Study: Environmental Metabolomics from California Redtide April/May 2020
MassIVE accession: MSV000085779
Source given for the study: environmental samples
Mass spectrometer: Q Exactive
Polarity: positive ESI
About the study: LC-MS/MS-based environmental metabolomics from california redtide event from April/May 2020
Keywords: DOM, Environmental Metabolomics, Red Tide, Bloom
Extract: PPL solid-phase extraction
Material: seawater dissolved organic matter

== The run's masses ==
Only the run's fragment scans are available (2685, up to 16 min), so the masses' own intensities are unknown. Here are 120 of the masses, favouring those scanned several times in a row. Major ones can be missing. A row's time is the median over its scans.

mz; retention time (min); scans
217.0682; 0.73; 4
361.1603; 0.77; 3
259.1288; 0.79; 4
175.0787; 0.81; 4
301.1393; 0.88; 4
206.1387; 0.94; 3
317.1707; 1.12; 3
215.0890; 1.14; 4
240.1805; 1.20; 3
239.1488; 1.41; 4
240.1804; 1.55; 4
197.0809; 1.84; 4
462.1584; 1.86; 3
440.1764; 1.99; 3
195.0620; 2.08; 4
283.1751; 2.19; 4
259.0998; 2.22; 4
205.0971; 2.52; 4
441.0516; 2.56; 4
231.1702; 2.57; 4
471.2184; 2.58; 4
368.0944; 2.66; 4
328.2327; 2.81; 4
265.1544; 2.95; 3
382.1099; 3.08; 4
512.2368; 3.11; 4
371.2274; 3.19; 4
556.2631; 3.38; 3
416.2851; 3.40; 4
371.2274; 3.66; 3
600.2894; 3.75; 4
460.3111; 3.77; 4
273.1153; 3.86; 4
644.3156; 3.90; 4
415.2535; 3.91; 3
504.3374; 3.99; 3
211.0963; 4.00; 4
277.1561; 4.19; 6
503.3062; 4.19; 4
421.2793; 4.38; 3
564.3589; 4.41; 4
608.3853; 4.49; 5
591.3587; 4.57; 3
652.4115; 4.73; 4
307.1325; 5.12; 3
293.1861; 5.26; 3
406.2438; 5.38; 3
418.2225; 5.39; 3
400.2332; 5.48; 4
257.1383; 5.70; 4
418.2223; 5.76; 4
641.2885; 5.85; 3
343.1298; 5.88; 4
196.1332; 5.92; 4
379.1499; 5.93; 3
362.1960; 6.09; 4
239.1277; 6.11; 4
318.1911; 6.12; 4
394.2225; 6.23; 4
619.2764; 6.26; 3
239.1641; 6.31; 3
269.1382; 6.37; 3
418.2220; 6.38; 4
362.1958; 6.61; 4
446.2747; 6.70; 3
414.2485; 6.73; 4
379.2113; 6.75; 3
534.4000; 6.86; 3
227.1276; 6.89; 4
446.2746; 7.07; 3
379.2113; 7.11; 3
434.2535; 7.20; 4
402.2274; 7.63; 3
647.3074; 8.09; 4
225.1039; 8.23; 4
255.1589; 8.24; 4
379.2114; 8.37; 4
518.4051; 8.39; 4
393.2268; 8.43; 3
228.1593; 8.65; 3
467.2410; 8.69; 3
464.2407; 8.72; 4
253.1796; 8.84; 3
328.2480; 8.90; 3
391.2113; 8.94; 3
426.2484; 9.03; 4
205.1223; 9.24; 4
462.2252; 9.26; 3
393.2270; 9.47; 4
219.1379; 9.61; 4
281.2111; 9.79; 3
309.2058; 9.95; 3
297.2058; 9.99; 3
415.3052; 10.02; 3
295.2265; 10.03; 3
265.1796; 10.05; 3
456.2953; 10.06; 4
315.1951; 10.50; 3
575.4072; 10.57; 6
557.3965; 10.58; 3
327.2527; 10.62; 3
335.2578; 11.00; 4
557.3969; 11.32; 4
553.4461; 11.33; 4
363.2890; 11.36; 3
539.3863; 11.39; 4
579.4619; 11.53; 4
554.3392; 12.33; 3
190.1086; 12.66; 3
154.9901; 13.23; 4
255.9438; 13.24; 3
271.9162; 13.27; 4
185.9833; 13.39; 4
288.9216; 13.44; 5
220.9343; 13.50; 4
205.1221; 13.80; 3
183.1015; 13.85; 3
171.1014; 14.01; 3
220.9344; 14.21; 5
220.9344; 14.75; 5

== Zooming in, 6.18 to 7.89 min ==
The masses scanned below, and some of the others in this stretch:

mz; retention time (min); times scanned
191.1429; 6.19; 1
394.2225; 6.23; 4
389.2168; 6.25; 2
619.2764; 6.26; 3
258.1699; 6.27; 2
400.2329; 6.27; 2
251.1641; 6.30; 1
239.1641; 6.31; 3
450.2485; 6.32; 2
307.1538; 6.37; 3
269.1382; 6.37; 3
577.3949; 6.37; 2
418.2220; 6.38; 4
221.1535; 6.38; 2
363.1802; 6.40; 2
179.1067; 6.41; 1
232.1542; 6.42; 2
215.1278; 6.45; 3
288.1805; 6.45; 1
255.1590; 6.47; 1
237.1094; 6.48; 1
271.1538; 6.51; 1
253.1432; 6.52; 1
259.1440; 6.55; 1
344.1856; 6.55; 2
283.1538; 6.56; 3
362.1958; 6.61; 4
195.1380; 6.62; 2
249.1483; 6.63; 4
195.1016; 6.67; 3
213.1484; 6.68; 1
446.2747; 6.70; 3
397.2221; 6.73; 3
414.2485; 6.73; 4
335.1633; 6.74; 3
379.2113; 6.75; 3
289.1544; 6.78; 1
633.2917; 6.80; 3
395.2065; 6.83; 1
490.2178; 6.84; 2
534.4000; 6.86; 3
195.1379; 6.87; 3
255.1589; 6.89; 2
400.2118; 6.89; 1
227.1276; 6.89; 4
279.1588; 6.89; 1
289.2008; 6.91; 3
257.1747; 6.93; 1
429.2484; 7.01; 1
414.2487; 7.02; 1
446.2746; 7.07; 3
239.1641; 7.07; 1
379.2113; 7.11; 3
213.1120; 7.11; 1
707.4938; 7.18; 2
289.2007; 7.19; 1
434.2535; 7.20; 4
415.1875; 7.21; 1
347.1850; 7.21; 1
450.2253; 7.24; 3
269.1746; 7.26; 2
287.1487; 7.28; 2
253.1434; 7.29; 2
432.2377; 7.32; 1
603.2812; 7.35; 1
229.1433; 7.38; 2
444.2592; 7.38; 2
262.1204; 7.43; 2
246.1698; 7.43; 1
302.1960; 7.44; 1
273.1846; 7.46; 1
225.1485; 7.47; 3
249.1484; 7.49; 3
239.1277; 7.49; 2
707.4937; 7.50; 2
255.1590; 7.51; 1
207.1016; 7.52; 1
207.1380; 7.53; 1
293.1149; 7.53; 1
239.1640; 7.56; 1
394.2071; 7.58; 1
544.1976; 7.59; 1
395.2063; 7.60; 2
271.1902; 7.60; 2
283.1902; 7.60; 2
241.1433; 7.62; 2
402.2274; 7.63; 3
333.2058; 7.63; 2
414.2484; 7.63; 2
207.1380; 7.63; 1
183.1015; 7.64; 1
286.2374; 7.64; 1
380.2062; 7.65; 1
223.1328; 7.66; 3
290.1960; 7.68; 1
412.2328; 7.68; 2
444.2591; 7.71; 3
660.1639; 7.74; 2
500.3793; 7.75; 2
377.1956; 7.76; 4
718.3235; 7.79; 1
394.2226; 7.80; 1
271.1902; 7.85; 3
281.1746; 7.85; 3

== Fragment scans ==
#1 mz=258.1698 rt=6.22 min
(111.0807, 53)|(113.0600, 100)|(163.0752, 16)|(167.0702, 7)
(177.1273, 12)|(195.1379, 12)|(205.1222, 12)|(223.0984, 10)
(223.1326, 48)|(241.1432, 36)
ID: The ion is C13H24NO4+. Estimated probability 1.00.
Fragment ions: 241.1432 C13H21O4+ (NH3 lost) | 223.1326 C13H19O3+ (H2O + NH3 lost) | 205.1222 C13H17O2+ (2 H2O + NH3 lost) | 195.1379 C12H19O2+ (CH5NO2 lost) | 177.1273 C12H17O+ | 163.0752 C10H11O2+ | 113.0600 C6H9O2+ | 111.0807 C7H11O+

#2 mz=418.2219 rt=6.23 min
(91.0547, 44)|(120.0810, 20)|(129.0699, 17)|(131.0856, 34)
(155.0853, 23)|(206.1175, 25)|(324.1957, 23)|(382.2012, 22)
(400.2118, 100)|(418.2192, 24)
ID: The ion is C23H32NO6+. Estimated probability 0.99.
Fragment ions: 418.2192 C23H32NO6+ (precursor) | 400.2118 C23H30NO5+ (H2O lost) | 382.2012 C23H28NO4+ (2 H2O lost) | 324.1957 C21H26NO2+ (C2H6O4 lost) | 206.1175 C12H16NO2+ | 155.0853 C12H11+ | 131.0856 C10H11+ | 129.0699 C10H9+ | 120.0810 C8H10N+ | 91.0547 C7H7+

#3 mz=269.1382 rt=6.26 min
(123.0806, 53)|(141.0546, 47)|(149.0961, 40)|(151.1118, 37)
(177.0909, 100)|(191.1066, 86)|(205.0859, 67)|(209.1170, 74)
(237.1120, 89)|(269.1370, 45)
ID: The ion is C14H21O5+. Estimated probability 1.00.
Fragment ions: 269.1370 C14H21O5+ (precursor) | 237.1120 C13H17O4+ (CH4O lost) | 209.1170 C12H17O3+ (C2H4O2 lost) | 205.0859 C12H13O3+ | 191.1066 C12H15O2+ (C2H6O3 lost) | 177.0909 C11H13O2+ (C3H8O3 lost) | 151.1118 C10H15O+ | 149.0961 C10H13O+ | 141.0546 C7H9O3+

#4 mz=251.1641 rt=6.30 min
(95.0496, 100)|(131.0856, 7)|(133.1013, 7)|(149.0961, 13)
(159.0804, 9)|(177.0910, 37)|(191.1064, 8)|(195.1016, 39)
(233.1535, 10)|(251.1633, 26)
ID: The ion is C15H23O3+. Estimated probability 1.00.
Fragment ions: 251.1633 C15H23O3+ (precursor) | 233.1535 C15H21O2+ (H2O lost) | 195.1016 C11H15O3+ (C4H8 lost) | 191.1064 C12H15O2+ (C3H8O lost) | 177.0910 C11H13O2+ (C4H10O lost) | 149.0961 C10H13O+ | 131.0856 C10H11+ | 95.0496 C6H7O+

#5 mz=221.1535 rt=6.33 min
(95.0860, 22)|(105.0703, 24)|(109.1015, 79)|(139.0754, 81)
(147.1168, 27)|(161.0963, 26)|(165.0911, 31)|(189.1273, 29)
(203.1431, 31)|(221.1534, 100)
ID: The ion is C14H21O2+. Estimated probability 1.00.
Fragment ions: 221.1534 C14H21O2+ (precursor) | 203.1431 C14H19O+ (H2O lost) | 189.1273 C13H17O+ (CH4O lost) | 165.0911 C10H13O2+ (C4H8 lost) | 161.0963 C11H13O+ (C3H8O lost) | 147.1168 C11H15+ (C3H6O2 lost) | 139.0754 C8H11O2+ (C6H10 lost) | 109.1015 C8H13+ | 105.0703 C8H9+ | 95.0860 C7H11+

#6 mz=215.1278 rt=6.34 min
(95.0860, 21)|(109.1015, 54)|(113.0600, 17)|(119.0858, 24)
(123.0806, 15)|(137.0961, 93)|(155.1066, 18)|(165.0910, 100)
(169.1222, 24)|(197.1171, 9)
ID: The ion is C11H19O4+. Estimated probability 1.00.
Fragment ions: 197.1171 C11H17O3+ (H2O lost) | 169.1222 C10H17O2+ (CH2O2 lost) | 165.0910 C10H13O2+ | 155.1066 C9H15O2+ (C2H4O2 lost) | 137.0961 C9H13O+ (C2H6O3 lost) | 119.0858 C9H11+ | 113.0600 C6H9O2+ | 109.1015 C8H13+ | 95.0860 C7H11+

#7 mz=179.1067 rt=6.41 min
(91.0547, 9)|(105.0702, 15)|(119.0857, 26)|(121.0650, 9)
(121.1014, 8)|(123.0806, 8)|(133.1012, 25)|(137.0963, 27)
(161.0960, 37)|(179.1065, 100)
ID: The ion is C11H15O2+. Estimated probability 1.00.
Fragment ions: 179.1065 C11H15O2+ (precursor) | 161.0960 C11H13O+ (H2O lost) | 137.0963 C9H13O+ (C2H2O lost) | 121.0650 C8H9O+ (C3H6O lost) | 119.0857 C9H11+ (C2H4O2 lost) | 105.0702 C8H9+ (C3H6O2 lost) | 91.0547 C7H7+ (C4H8O2 lost)

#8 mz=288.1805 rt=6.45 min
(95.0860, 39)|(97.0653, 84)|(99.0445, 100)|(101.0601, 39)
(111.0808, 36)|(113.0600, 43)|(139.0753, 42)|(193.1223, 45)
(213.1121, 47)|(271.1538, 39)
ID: The ion is C14H26NO5+. Estimated probability 0.96.
Fragment ions: 271.1538 C14H23O5+ (NH3 lost) | 213.1121 C11H17O4+ (C3H9NO lost) | 193.1223 C12H17O2+ | 139.0753 C8H11O2+ | 113.0600 C6H9O2+ | 111.0808 C7H11O+ | 101.0601 C5H9O2+ | 99.0445 C5H7O2+ | 97.0653 C6H9O+ | 95.0860 C7H11+

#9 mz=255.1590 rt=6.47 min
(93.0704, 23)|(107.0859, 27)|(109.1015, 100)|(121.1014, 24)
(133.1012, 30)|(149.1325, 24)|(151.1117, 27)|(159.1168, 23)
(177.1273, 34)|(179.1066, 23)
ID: C14H23O4+; most likely C14H22O4 as [M+H]+. No structure assigned. Estimated probability 0.92.
Chance of each structure for C14H22O4 [M+H]+: CC1CCC2C(C)(O)OC3OC4(C)CCC1C32O4, p=10% | CC1CCC2C(C)OC3OC4(C)CCC1C32OO4, p=5% | something else, p=85%
Fragment ions: 179.1066 C11H15O2+ (C3H8O2 lost) | 177.1273 C12H17O+ (C2H6O3 lost) | 159.1168 C12H15+ | 151.1117 C10H15O+ | 149.1325 C11H17+ | 109.1015 C8H13+ | 107.0859 C8H11+ | 93.0704 C7H9+

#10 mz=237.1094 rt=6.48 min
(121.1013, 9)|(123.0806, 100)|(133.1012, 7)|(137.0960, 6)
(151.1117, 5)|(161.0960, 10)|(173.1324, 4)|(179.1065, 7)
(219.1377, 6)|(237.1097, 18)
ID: Tentative composition C11H18NaO4+. This spectrum alone may not be enough to confirm it. Estimated probability 0.68.
Fragment ions: 237.1097 C11H18NaO4+ (precursor) | 179.1065 C11H15O2+ | 161.0960 C11H13O+ | 151.1117 C10H15O+ (CH3NaO3 lost) | 137.0960 C9H13O+

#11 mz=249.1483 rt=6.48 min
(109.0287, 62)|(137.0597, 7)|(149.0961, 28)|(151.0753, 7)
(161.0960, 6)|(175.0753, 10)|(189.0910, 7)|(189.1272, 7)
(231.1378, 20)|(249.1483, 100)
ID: The ion is C15H21O3+. Estimated probability 1.00.
Fragment ions: 249.1483 C15H21O3+ (precursor) | 231.1378 C15H19O2+ (H2O lost) | 189.1272 C13H17O+ (C2H4O2 lost) | 189.0910 C12H13O2+ (C3H8O lost) | 175.0753 C11H11O2+ (C4H10O lost) | 161.0960 C11H13O+ (C4H8O2 lost) | 151.0753 C9H11O2+ (C6H10O lost) | 149.0961 C10H13O+ | 137.0597 C8H9O2+ | 109.0287 C6H5O2+

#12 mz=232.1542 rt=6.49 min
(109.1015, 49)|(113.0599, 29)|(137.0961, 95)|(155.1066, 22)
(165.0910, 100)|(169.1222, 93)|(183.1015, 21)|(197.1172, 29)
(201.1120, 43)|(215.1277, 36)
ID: The ion is C11H22NO4+. Estimated probability 1.00.
Fragment ions: 215.1277 C11H19O4+ (NH3 lost) | 201.1120 C10H17O4+ (CH5N lost) | 197.1172 C11H17O3+ (H2O + NH3 lost) | 183.1015 C10H15O3+ | 169.1222 C10H17O2+ (CH5NO2 lost) | 165.0910 C10H13O2+ | 155.1066 C9H15O2+ (C2H7NO2 lost) | 137.0961 C9H13O+ | 113.0599 C6H9O2+ | 109.1015 C8H13+

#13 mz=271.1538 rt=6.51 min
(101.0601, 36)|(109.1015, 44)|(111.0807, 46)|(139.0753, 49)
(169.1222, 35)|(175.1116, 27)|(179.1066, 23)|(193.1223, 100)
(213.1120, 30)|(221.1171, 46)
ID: The ion is C14H23O5+. Estimated probability 1.00.
Fragment ions: 221.1171 C13H17O3+ | 213.1120 C11H17O4+ (C3H6O lost) | 193.1223 C12H17O2+ (C2H6O3 lost) | 179.1066 C11H15O2+ (C3H8O3 lost) | 175.1116 C12H15O+ | 169.1222 C10H17O2+ | 139.0753 C8H11O2+ | 111.0807 C7H11O+ | 109.1015 C8H13+ | 101.0601 C5H9O2+

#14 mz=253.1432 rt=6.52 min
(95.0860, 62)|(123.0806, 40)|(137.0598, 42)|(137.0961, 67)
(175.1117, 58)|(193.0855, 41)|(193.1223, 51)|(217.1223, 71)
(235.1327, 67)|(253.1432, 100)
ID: The ion is C14H21O4+. Estimated probability 1.00.
Fragment ions: 253.1432 C14H21O4+ (precursor) | 235.1327 C14H19O3+ (H2O lost) | 217.1223 C14H17O2+ (2 H2O lost) | 193.1223 C12H17O2+ (C2H4O2 lost) | 193.0855 C11H13O3+ (C3H8O lost) | 175.1117 C12H15O+ (C2H6O3 lost) | 137.0961 C9H13O+ | 137.0598 C8H9O2+ | 95.0860 C7H11+

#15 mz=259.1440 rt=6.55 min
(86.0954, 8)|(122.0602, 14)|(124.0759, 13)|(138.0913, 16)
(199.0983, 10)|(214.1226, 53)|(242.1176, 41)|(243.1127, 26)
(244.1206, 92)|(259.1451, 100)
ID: C15H19N2O2+; most likely C15H18N2O2 as [M+H]+. No structure assigned. Estimated probability 0.91.
Fragment ions: 259.1451 C15H19N2O2+ (precursor) | 244.1206 C14H16N2O2+• | 243.1127 C14H15N2O2+ (CH4 lost) | 242.1176 C15H16NO2+ (NH3 lost) | 214.1226 C14H16NO+ (CH3NO lost) | 138.0913 C8H12NO+ | 124.0759 C7H10NO+ | 122.0602 C7H8NO+

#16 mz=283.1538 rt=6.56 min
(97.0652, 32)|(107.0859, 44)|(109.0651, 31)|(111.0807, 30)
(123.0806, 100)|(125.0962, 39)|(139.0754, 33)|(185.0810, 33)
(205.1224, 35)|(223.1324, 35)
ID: C15H23O5+; most likely C15H22O5 as [M+H]+. No structure assigned. Estimated probability 0.76.
Fragment ions: 223.1324 C13H19O3+ (C2H4O2 lost) | 205.1224 C13H17O2+ (C2H6O3 lost) | 185.0810 C9H13O4+ (C6H10O lost) | 139.0754 C8H11O2+ | 125.0962 C8H13O+ | 111.0807 C7H11O+ | 109.0651 C7H9O+ | 107.0859 C8H11+ | 97.0652 C6H9O+

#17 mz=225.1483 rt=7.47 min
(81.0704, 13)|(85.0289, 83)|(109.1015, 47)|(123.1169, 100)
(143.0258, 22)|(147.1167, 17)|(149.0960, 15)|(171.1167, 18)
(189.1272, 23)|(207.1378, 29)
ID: The ion is C13H21O3+. Estimated probability 1.00.
Fragment ions: 207.1378 C13H19O2+ (H2O lost) | 189.1272 C13H17O+ (2 H2O lost) | 171.1167 C13H15+ (3 H2O lost) | 149.0960 C10H13O+ (C3H8O2 lost) | 147.1167 C11H15+ (C2H6O3 lost) | 123.1169 C9H15+ | 109.1015 C8H13+ | 85.0289 C4H5O2+ | 81.0704 C6H9+

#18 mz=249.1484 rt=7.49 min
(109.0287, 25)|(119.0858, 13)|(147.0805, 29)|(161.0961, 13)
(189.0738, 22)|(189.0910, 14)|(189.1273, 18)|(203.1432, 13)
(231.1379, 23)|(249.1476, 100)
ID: The ion is C15H21O3+. Estimated probability 1.00.
Fragment ions: 249.1476 C15H21O3+ (precursor) | 231.1379 C15H19O2+ (H2O lost) | 203.1432 C14H19O+ (CH2O2 lost) | 189.1273 C13H17O+ (C2H4O2 lost) | 189.0910 C12H13O2+ (C3H8O lost) | 161.0961 C11H13O+ (C4H8O2 lost) | 147.0805 C10H11O+ | 119.0858 C9H11+ | 109.0287 C6H5O2+

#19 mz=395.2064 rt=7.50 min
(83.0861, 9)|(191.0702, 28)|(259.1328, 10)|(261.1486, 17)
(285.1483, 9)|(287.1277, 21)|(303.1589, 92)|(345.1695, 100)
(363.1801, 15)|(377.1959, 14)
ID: C21H31O7+; most likely C21H30O7 as [M+H]+. No structure assigned. Estimated probability 0.91.
Fragment ions: 377.1959 C21H29O6+ (H2O lost) | 363.1801 C20H27O6+ (CH4O lost) | 345.1695 C20H25O5+ | 303.1589 C18H23O4+ (C3H8O3 lost) | 285.1483 C18H21O3+ | 261.1486 C16H21O3+ | 259.1328 C16H19O3+ | 191.0702 C11H11O3+ | 83.0861 C6H11+

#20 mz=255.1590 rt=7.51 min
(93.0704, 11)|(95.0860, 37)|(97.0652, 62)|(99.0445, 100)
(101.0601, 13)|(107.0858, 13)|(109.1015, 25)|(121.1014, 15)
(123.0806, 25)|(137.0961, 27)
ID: The ion is C14H23O4+. Estimated probability 0.99.
Fragment ions: 137.0961 C9H13O+ | 109.1015 C8H13+ | 107.0858 C8H11+ | 101.0601 C5H9O2+ | 99.0445 C5H7O2+ | 97.0652 C6H9O+ | 95.0860 C7H11+ | 93.0704 C7H9+

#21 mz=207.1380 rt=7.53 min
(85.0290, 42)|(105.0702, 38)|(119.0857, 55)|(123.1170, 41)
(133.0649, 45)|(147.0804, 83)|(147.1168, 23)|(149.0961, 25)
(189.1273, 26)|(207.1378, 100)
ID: The ion is C13H19O2+. Estimated probability 0.99.
Fragment ions: 207.1378 C13H19O2+ (precursor) | 189.1273 C13H17O+ (H2O lost) | 149.0961 C10H13O+ (C3H6O lost) | 147.1168 C11H15+ (C2H4O2 lost) | 147.0804 C10H11O+ (C3H8O lost) | 133.0649 C9H9O+ (C4H10O lost) | 123.1170 C9H15+ (C4H4O2 lost) | 119.0857 C9H11+ (C4H8O2 lost) | 105.0702 C8H9+ | 85.0290 C4H5O2+

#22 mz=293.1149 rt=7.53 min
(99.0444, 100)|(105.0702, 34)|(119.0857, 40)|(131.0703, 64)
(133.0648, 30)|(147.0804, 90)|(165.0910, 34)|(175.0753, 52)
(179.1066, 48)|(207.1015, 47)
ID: The ion is C14H22KO4+. This ion alone may not settle the call. Estimated probability 0.91.
Fragment ions: 207.1015 C12H15O3+ | 179.1066 C11H15O2+ | 175.0753 C11H11O2+ | 165.0910 C10H13O2+ | 147.0804 C10H11O+ | 133.0648 C9H9O+ | 131.0703 C6H11O3+ | 119.0857 C9H11+ | 105.0702 C8H9+ | 99.0444 C5H7O2+

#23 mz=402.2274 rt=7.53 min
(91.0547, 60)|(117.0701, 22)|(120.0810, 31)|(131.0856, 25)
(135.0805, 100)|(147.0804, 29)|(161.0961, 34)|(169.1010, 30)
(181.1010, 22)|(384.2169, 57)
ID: The ion is C23H32NO5+. Estimated probability 0.97.
Fragment ions: 384.2169 C23H30NO4+ (H2O lost) | 181.1010 C14H13+ | 169.1010 C13H13+ | 161.0961 C11H13O+ | 147.0804 C10H11O+ | 135.0805 C9H11O+ | 131.0856 C10H11+ | 120.0810 C8H10N+ | 117.0701 C9H9+ | 91.0547 C7H7+

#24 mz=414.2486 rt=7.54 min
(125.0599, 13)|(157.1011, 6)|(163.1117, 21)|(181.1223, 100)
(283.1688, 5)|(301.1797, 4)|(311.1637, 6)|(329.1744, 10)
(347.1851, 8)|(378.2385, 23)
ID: C21H36NO7+; most likely C21H32O7 as [M+NH4]+. No structure assigned. Estimated probability 0.94.
Fragment ions: 347.1851 C20H27O5+ | 329.1744 C20H25O4+ | 311.1637 C20H23O3+ | 301.1797 C19H25O3+ | 283.1688 C19H23O2+ | 181.1223 C11H17O2+ | 163.1117 C11H15O+ | 157.1011 C12H13+ | 125.0599 C7H9O2+

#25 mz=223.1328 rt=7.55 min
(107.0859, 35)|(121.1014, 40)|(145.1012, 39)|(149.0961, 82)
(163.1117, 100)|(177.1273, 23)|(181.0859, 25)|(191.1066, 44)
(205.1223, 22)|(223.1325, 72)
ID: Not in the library, but it fragments like Eremofortin B (CC(C)=C1CC2(C)C(=CC1=O)C1OC1C(O)C2C) offset by -26.0157 = -C2H2. Likely C13H18O3, observed as [M+H]+. The formula is firmer than the structure.
Fragment ions: 223.1325 C13H19O3+ (precursor) | 205.1223 C13H17O2+ (H2O lost) | 191.1066 C12H15O2+ (CH4O lost) | 177.1273 C12H17O+ (CH2O2 lost) | 163.1117 C11H15O+ (C2H4O2 lost) | 149.0961 C10H13O+ (C3H6O2 lost) | 145.1012 C11H13+ (C2H6O3 lost) | 107.0859 C8H11+

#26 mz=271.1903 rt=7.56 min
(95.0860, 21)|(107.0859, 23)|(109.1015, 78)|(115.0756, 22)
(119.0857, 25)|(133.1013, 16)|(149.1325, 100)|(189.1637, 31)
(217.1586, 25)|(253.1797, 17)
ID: C15H27O4+; most likely C15H26O4 as [M+H]+. No structure assigned. Estimated probability 0.92.
Fragment ions: 253.1797 C15H25O3+ (H2O lost) | 217.1586 C15H21O+ (3 H2O lost) | 189.1637 C14H21+ | 149.1325 C11H17+ | 119.0857 C9H11+ | 115.0756 C6H11O2+ | 109.1015 C8H13+ | 107.0859 C8H11+ | 95.0860 C7H11+

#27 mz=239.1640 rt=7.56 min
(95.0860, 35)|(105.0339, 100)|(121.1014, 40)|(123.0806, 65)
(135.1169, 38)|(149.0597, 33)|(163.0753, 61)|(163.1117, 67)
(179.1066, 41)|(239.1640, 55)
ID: The ion is C14H23O3+. Estimated probability 1.00.
Fragment ions: 239.1640 C14H23O3+ (precursor) | 179.1066 C11H15O2+ (C3H8O lost) | 163.1117 C11H15O+ (C3H8O2 lost) | 135.1169 C10H15+ | 105.0339 C7H5O+ | 95.0860 C7H11+

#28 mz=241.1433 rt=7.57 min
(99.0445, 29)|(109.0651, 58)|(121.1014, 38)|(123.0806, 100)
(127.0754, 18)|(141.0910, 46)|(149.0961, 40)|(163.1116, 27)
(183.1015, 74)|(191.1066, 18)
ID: The ion is C13H21O4+. Estimated probability 1.00.
Fragment ions: 191.1066 C12H15O2+ | 183.1015 C10H15O3+ (C3H6O lost) | 163.1116 C11H15O+ (C2H6O3 lost) | 149.0961 C10H13O+ (C3H8O3 lost) | 141.0910 C8H13O2+ | 127.0754 C7H11O2+ | 109.0651 C7H9O+ | 99.0445 C5H7O2+

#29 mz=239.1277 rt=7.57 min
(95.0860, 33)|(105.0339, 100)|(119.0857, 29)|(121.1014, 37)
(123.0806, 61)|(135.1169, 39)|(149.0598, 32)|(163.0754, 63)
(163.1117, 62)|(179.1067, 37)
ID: C13H19O4+; most likely C13H18O4 as [M+H]+. No structure assigned. Estimated probability 0.71.
Fragment ions: 179.1067 C11H15O2+ (C2H4O2 lost) | 163.1117 C11H15O+ (C2H4O3 lost) | 163.0754 C10H11O2+ (C3H8O2 lost) | 149.0598 C9H9O2+ (C4H10O2 lost) | 135.1169 C10H15+ | 119.0857 C9H11+ | 105.0339 C7H5O+ | 95.0860 C7H11+

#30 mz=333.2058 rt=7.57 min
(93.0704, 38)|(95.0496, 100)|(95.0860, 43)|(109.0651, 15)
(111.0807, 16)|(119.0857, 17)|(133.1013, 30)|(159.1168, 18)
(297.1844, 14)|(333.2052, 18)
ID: C20H29O4+; most likely C20H28O4 as [M+H]+. No structure assigned. Estimated probability 0.80.
Fragment ions: 333.2052 C20H29O4+ (precursor) | 297.1844 C20H25O2+ (2 H2O lost) | 159.1168 C12H15+ | 119.0857 C9H11+ | 111.0807 C7H11O+ | 109.0651 C7H9O+ | 95.0860 C7H11+ | 95.0496 C6H7O+ | 93.0704 C7H9+

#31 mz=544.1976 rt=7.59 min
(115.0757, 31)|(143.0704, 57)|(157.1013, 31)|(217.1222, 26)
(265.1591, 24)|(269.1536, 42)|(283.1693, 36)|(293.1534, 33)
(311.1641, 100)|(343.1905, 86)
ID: Fragments with one fitting formula: 157.1013 C12H13+, 143.0704 C7H11O3+, 115.0757 C6H11O2+. No formula scored well. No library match.

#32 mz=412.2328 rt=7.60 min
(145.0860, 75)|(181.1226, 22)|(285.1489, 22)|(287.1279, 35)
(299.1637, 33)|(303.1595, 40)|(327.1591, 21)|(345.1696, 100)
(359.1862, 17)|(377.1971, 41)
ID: Elutes with scan 19, and together they fit one molecule, C21H30O7, as [M+H]+ there and [M+NH4]+ here. That would make the ion C21H34NO7+.
Fragment ions: 377.1971 C21H29O6+ (H2O + NH3 lost) | 359.1862 C21H27O5+ (2 H2O + NH3 lost) | 345.1696 C20H25O5+ | 327.1591 C20H23O4+ | 303.1595 C18H23O4+ | 299.1637 C19H23O3+ | 285.1489 C18H21O3+ | 181.1226 C11H17O2+ | 145.0860 C7H13O3+

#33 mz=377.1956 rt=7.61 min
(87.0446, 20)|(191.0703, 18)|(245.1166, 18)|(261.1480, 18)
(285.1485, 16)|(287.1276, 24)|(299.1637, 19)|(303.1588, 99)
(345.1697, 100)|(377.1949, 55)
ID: The ion is C21H29O6+. Estimated probability 1.00.
Fragment ions: 377.1949 C21H29O6+ (precursor) | 345.1697 C20H25O5+ (CH4O lost) | 303.1588 C18H23O4+ (C3H6O2 lost) | 299.1637 C19H23O3+ (C2H6O3 lost) | 287.1276 C17H19O4+ (C4H10O2 lost) | 285.1485 C18H21O3+ (C3H8O3 lost) | 261.1480 C16H21O3+ | 191.0703 C11H11O3+ | 87.0446 C4H7O2+

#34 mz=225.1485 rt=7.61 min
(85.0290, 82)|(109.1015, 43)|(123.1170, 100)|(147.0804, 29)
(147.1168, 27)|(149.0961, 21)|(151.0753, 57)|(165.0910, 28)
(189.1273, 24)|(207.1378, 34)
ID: The ion is C13H21O3+. Estimated probability 1.00.
Fragment ions: 207.1378 C13H19O2+ (H2O lost) | 189.1273 C13H17O+ (2 H2O lost) | 165.0910 C10H13O2+ (C3H8O lost) | 151.0753 C9H11O2+ (C4H10O lost) | 149.0961 C10H13O+ (C3H8O2 lost) | 147.1168 C11H15+ (C2H6O3 lost) | 147.0804 C10H11O+ | 123.1170 C9H15+ | 109.1015 C8H13+ | 85.0290 C4H5O2+

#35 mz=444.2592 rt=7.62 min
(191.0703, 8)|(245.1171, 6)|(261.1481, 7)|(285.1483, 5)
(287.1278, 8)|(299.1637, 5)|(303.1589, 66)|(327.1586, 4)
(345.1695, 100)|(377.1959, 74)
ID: C22H38NO8+; most likely C22H34O8 as [M+NH4]+. No structure assigned. Estimated probability 0.92.
Fragment ions: 377.1959 C21H29O6+ | 345.1695 C20H25O5+ | 327.1586 C20H23O4+ | 299.1637 C19H23O3+ | 191.0703 C11H11O3+

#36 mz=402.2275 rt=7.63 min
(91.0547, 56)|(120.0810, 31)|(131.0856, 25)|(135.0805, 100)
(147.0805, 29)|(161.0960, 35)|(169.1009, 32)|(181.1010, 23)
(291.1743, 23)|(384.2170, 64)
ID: The ion is C23H32NO5+. Estimated probability 0.97.
Fragment ions: 384.2170 C23H30NO4+ (H2O lost) | 291.1743 C21H23O+ | 181.1010 C14H13+ | 169.1009 C13H13+ | 161.0960 C11H13O+ | 147.0805 C10H11O+ | 135.0805 C9H11O+ | 131.0856 C10H11+ | 120.0810 C8H10N+ | 91.0547 C7H7+

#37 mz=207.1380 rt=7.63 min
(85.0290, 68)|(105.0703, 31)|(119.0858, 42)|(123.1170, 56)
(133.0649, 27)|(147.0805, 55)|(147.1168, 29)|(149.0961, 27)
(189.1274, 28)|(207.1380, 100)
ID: The ion is C13H19O2+. Estimated probability 0.99.
Fragment ions: 207.1380 C13H19O2+ (precursor) | 189.1274 C13H17O+ (H2O lost) | 149.0961 C10H13O+ (C3H6O lost) | 147.1168 C11H15+ (C2H4O2 lost) | 147.0805 C10H11O+ (C3H8O lost) | 133.0649 C9H9O+ (C4H10O lost) | 123.1170 C9H15+ (C4H4O2 lost) | 119.0858 C9H11+ (C4H8O2 lost) | 105.0703 C8H9+ | 85.0290 C4H5O2+

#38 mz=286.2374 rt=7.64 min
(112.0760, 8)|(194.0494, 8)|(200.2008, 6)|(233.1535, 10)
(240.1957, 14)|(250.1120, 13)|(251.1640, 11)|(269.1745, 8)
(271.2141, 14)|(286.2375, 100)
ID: The ion is C16H32NO3+. Estimated probability 0.91.
Fragment ions: 286.2375 C16H32NO3+ (precursor) | 240.1957 C14H26NO2+ (C2H6O lost) | 200.2008 C12H26NO+ (C4H6O2 lost) | 112.0760 C6H10NO+

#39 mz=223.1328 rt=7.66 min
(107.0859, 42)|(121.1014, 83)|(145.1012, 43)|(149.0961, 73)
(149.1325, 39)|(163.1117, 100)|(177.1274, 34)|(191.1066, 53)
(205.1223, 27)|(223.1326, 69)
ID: Level 3: related to the [M+H]+ ion of Eremofortin B, CC(C)=C1CC2(C)C(=CC1=O)C1OC1C(O)C2C, with -C2H2 (-26.0157 Da). Ion C13H19O3+, neutral C13H18O3. The link is tentative.
Fragment ions: 223.1326 C13H19O3+ (precursor) | 205.1223 C13H17O2+ (H2O lost) | 191.1066 C12H15O2+ (CH4O lost) | 177.1274 C12H17O+ (CH2O2 lost) | 163.1117 C11H15O+ (C2H4O2 lost) | 149.1325 C11H17+ (C2H2O3 lost) | 149.0961 C10H13O+ (C3H6O2 lost) | 145.1012 C11H13+ (C2H6O3 lost) | 107.0859 C8H11+

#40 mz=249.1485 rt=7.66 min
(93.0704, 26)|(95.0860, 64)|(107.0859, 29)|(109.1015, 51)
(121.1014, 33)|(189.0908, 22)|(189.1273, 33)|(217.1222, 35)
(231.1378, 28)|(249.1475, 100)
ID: The ion is C15H21O3+. Estimated probability 1.00.
Fragment ions: 249.1475 C15H21O3+ (precursor) | 231.1378 C15H19O2+ (H2O lost) | 217.1222 C14H17O2+ (CH4O lost) | 189.1273 C13H17O+ (C2H4O2 lost) | 189.0908 C12H13O2+ (C3H8O lost) | 109.1015 C8H13+ | 107.0859 C8H11+ | 95.0860 C7H11+ | 93.0704 C7H9+

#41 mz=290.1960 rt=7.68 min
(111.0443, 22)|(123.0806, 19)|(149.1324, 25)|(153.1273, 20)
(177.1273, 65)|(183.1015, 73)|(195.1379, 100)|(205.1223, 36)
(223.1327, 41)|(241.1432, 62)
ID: The ion is C14H28NO5+. Estimated probability 1.00.
Fragment ions: 241.1432 C13H21O4+ | 223.1327 C13H19O3+ | 205.1223 C13H17O2+ | 195.1379 C12H19O2+ | 177.1273 C12H17O+ | 153.1273 C10H17O+ | 149.1324 C11H17+ | 111.0443 C6H7O2+

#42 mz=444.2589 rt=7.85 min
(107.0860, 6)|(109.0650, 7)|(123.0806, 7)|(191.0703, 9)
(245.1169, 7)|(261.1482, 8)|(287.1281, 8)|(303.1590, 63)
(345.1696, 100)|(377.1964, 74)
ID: C22H38NO8+; most likely C22H34O8 as [M+NH4]+. No structure assigned. Estimated probability 0.91.
Fragment ions: 377.1964 C21H29O6+ | 345.1696 C20H25O5+ | 191.0703 C11H11O3+ | 109.0650 C7H9O+ | 107.0860 C8H11+

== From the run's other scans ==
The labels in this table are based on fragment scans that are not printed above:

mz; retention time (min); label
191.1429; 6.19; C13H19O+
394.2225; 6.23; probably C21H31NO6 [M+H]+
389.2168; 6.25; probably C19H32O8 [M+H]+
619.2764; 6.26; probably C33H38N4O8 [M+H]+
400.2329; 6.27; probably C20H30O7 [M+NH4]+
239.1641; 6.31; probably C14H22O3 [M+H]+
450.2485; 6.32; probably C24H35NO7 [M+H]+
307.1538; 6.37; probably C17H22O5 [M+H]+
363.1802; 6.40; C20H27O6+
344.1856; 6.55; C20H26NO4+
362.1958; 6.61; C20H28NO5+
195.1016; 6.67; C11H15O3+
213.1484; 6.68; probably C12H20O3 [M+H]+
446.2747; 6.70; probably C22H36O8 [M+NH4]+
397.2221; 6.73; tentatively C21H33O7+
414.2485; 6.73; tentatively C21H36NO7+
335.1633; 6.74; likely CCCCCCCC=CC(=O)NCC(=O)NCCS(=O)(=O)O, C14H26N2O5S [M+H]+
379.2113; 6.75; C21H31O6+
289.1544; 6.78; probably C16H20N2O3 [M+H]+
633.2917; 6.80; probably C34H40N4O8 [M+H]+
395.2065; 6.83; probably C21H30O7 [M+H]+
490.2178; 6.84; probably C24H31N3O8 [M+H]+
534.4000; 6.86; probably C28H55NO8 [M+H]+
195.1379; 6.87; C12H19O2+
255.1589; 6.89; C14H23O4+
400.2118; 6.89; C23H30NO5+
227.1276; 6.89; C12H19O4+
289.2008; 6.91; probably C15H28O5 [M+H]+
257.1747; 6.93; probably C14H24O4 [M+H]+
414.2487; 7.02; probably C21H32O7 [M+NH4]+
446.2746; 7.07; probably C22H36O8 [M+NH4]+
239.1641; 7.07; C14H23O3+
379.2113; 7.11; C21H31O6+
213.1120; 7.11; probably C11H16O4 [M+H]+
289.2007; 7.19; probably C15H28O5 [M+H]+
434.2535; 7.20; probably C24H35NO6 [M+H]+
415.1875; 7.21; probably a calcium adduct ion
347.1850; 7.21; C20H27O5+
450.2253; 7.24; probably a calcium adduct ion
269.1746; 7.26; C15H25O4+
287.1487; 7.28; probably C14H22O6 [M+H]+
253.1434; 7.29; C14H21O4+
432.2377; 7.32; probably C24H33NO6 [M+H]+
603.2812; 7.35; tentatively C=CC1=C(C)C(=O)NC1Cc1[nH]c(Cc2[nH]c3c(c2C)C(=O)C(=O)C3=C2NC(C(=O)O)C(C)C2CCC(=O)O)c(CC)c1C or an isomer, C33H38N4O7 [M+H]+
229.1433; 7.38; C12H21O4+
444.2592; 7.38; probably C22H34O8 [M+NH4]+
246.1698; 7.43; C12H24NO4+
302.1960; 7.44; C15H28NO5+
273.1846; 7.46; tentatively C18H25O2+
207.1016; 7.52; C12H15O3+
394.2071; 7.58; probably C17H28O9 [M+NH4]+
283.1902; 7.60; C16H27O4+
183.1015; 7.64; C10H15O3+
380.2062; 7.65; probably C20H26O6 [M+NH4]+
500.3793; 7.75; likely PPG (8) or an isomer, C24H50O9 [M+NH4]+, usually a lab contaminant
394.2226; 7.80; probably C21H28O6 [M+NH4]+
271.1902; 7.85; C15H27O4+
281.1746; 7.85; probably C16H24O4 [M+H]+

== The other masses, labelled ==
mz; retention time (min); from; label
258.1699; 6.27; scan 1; C13H24NO4+
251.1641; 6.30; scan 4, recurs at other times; C15H23O3+ (perhaps background, or a peak's tail)
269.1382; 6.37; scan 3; C14H21O5+
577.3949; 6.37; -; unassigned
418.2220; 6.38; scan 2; C23H32NO6+
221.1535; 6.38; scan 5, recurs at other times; C14H21O2+ (perhaps background, or a peak's tail)
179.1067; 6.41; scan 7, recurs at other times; C11H15O2+ (perhaps background, or a peak's tail)
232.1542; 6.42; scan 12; C11H22NO4+
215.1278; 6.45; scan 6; C11H19O4+
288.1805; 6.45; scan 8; C14H26NO5+
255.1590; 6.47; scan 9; probably C14H22O4 [M+H]+
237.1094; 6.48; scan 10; tentatively C11H18NaO4+
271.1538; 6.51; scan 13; C14H23O5+
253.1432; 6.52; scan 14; C14H21O4+
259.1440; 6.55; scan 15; probably C15H18N2O2 [M+H]+
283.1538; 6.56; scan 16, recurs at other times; probably C15H22O5 [M+H]+ (perhaps background, or a peak's tail)
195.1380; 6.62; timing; probably [M+H-H2O]+ of the molecule that gives 213.1484 (C12H20O3)
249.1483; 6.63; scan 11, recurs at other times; C15H21O3+ (perhaps background, or a peak's tail)
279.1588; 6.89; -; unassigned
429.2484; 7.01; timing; probably [M+H]+ of the molecule that gives 446.2746 (C22H36O8)
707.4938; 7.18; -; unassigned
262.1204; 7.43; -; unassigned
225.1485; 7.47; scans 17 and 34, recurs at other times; C13H21O3+ (perhaps background, or a peak's tail)
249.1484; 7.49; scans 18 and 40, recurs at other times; C15H21O3+ (perhaps background, or a peak's tail)
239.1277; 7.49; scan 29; probably C13H18O4 [M+H]+
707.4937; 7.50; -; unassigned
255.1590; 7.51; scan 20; C14H23O4+
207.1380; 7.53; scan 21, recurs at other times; C13H19O2+ (perhaps background, or a peak's tail)
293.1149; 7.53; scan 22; probably C14H22KO4+
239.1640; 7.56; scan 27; C14H23O3+
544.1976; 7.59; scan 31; unassigned
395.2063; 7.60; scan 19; probably C21H30O7 [M+H]+
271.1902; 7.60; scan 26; probably C15H26O4 [M+H]+
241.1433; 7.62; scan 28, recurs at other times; C13H21O4+ (perhaps background, or a peak's tail)
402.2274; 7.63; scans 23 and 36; C23H32NO5+
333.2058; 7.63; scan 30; probably C20H28O4 [M+H]+
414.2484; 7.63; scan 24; probably C21H32O7 [M+NH4]+
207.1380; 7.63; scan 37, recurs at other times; C13H19O2+ (perhaps background, or a peak's tail)
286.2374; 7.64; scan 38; C16H32NO3+
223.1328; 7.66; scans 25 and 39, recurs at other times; probably C13H18O3 [M+H]+ (perhaps background, or a peak's tail)
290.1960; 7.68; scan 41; C14H28NO5+
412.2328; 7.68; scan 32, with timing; probably [M+NH4]+ of the molecule that gives 395.2063 (C21H30O7)
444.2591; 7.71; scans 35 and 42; probably C22H34O8 [M+NH4]+
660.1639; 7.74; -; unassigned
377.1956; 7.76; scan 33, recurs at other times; C21H29O6+ (perhaps background, or a peak's tail)
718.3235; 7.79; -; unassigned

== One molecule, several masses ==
- At 6.68 min, 2 masses probably come from one molecule, C12H20O3: 213.1484 [M+H]+ and 195.1380 [M+H-H2O]+.
- At 7.07 min, 2 masses probably come from one molecule, C22H36O8: 446.2746 [M+NH4]+ and 429.2484 [M+H]+.
- At 7.60 min, 2 masses probably come from one molecule, C21H30O7: 395.2063 [M+H]+ and 412.2328 [M+NH4]+.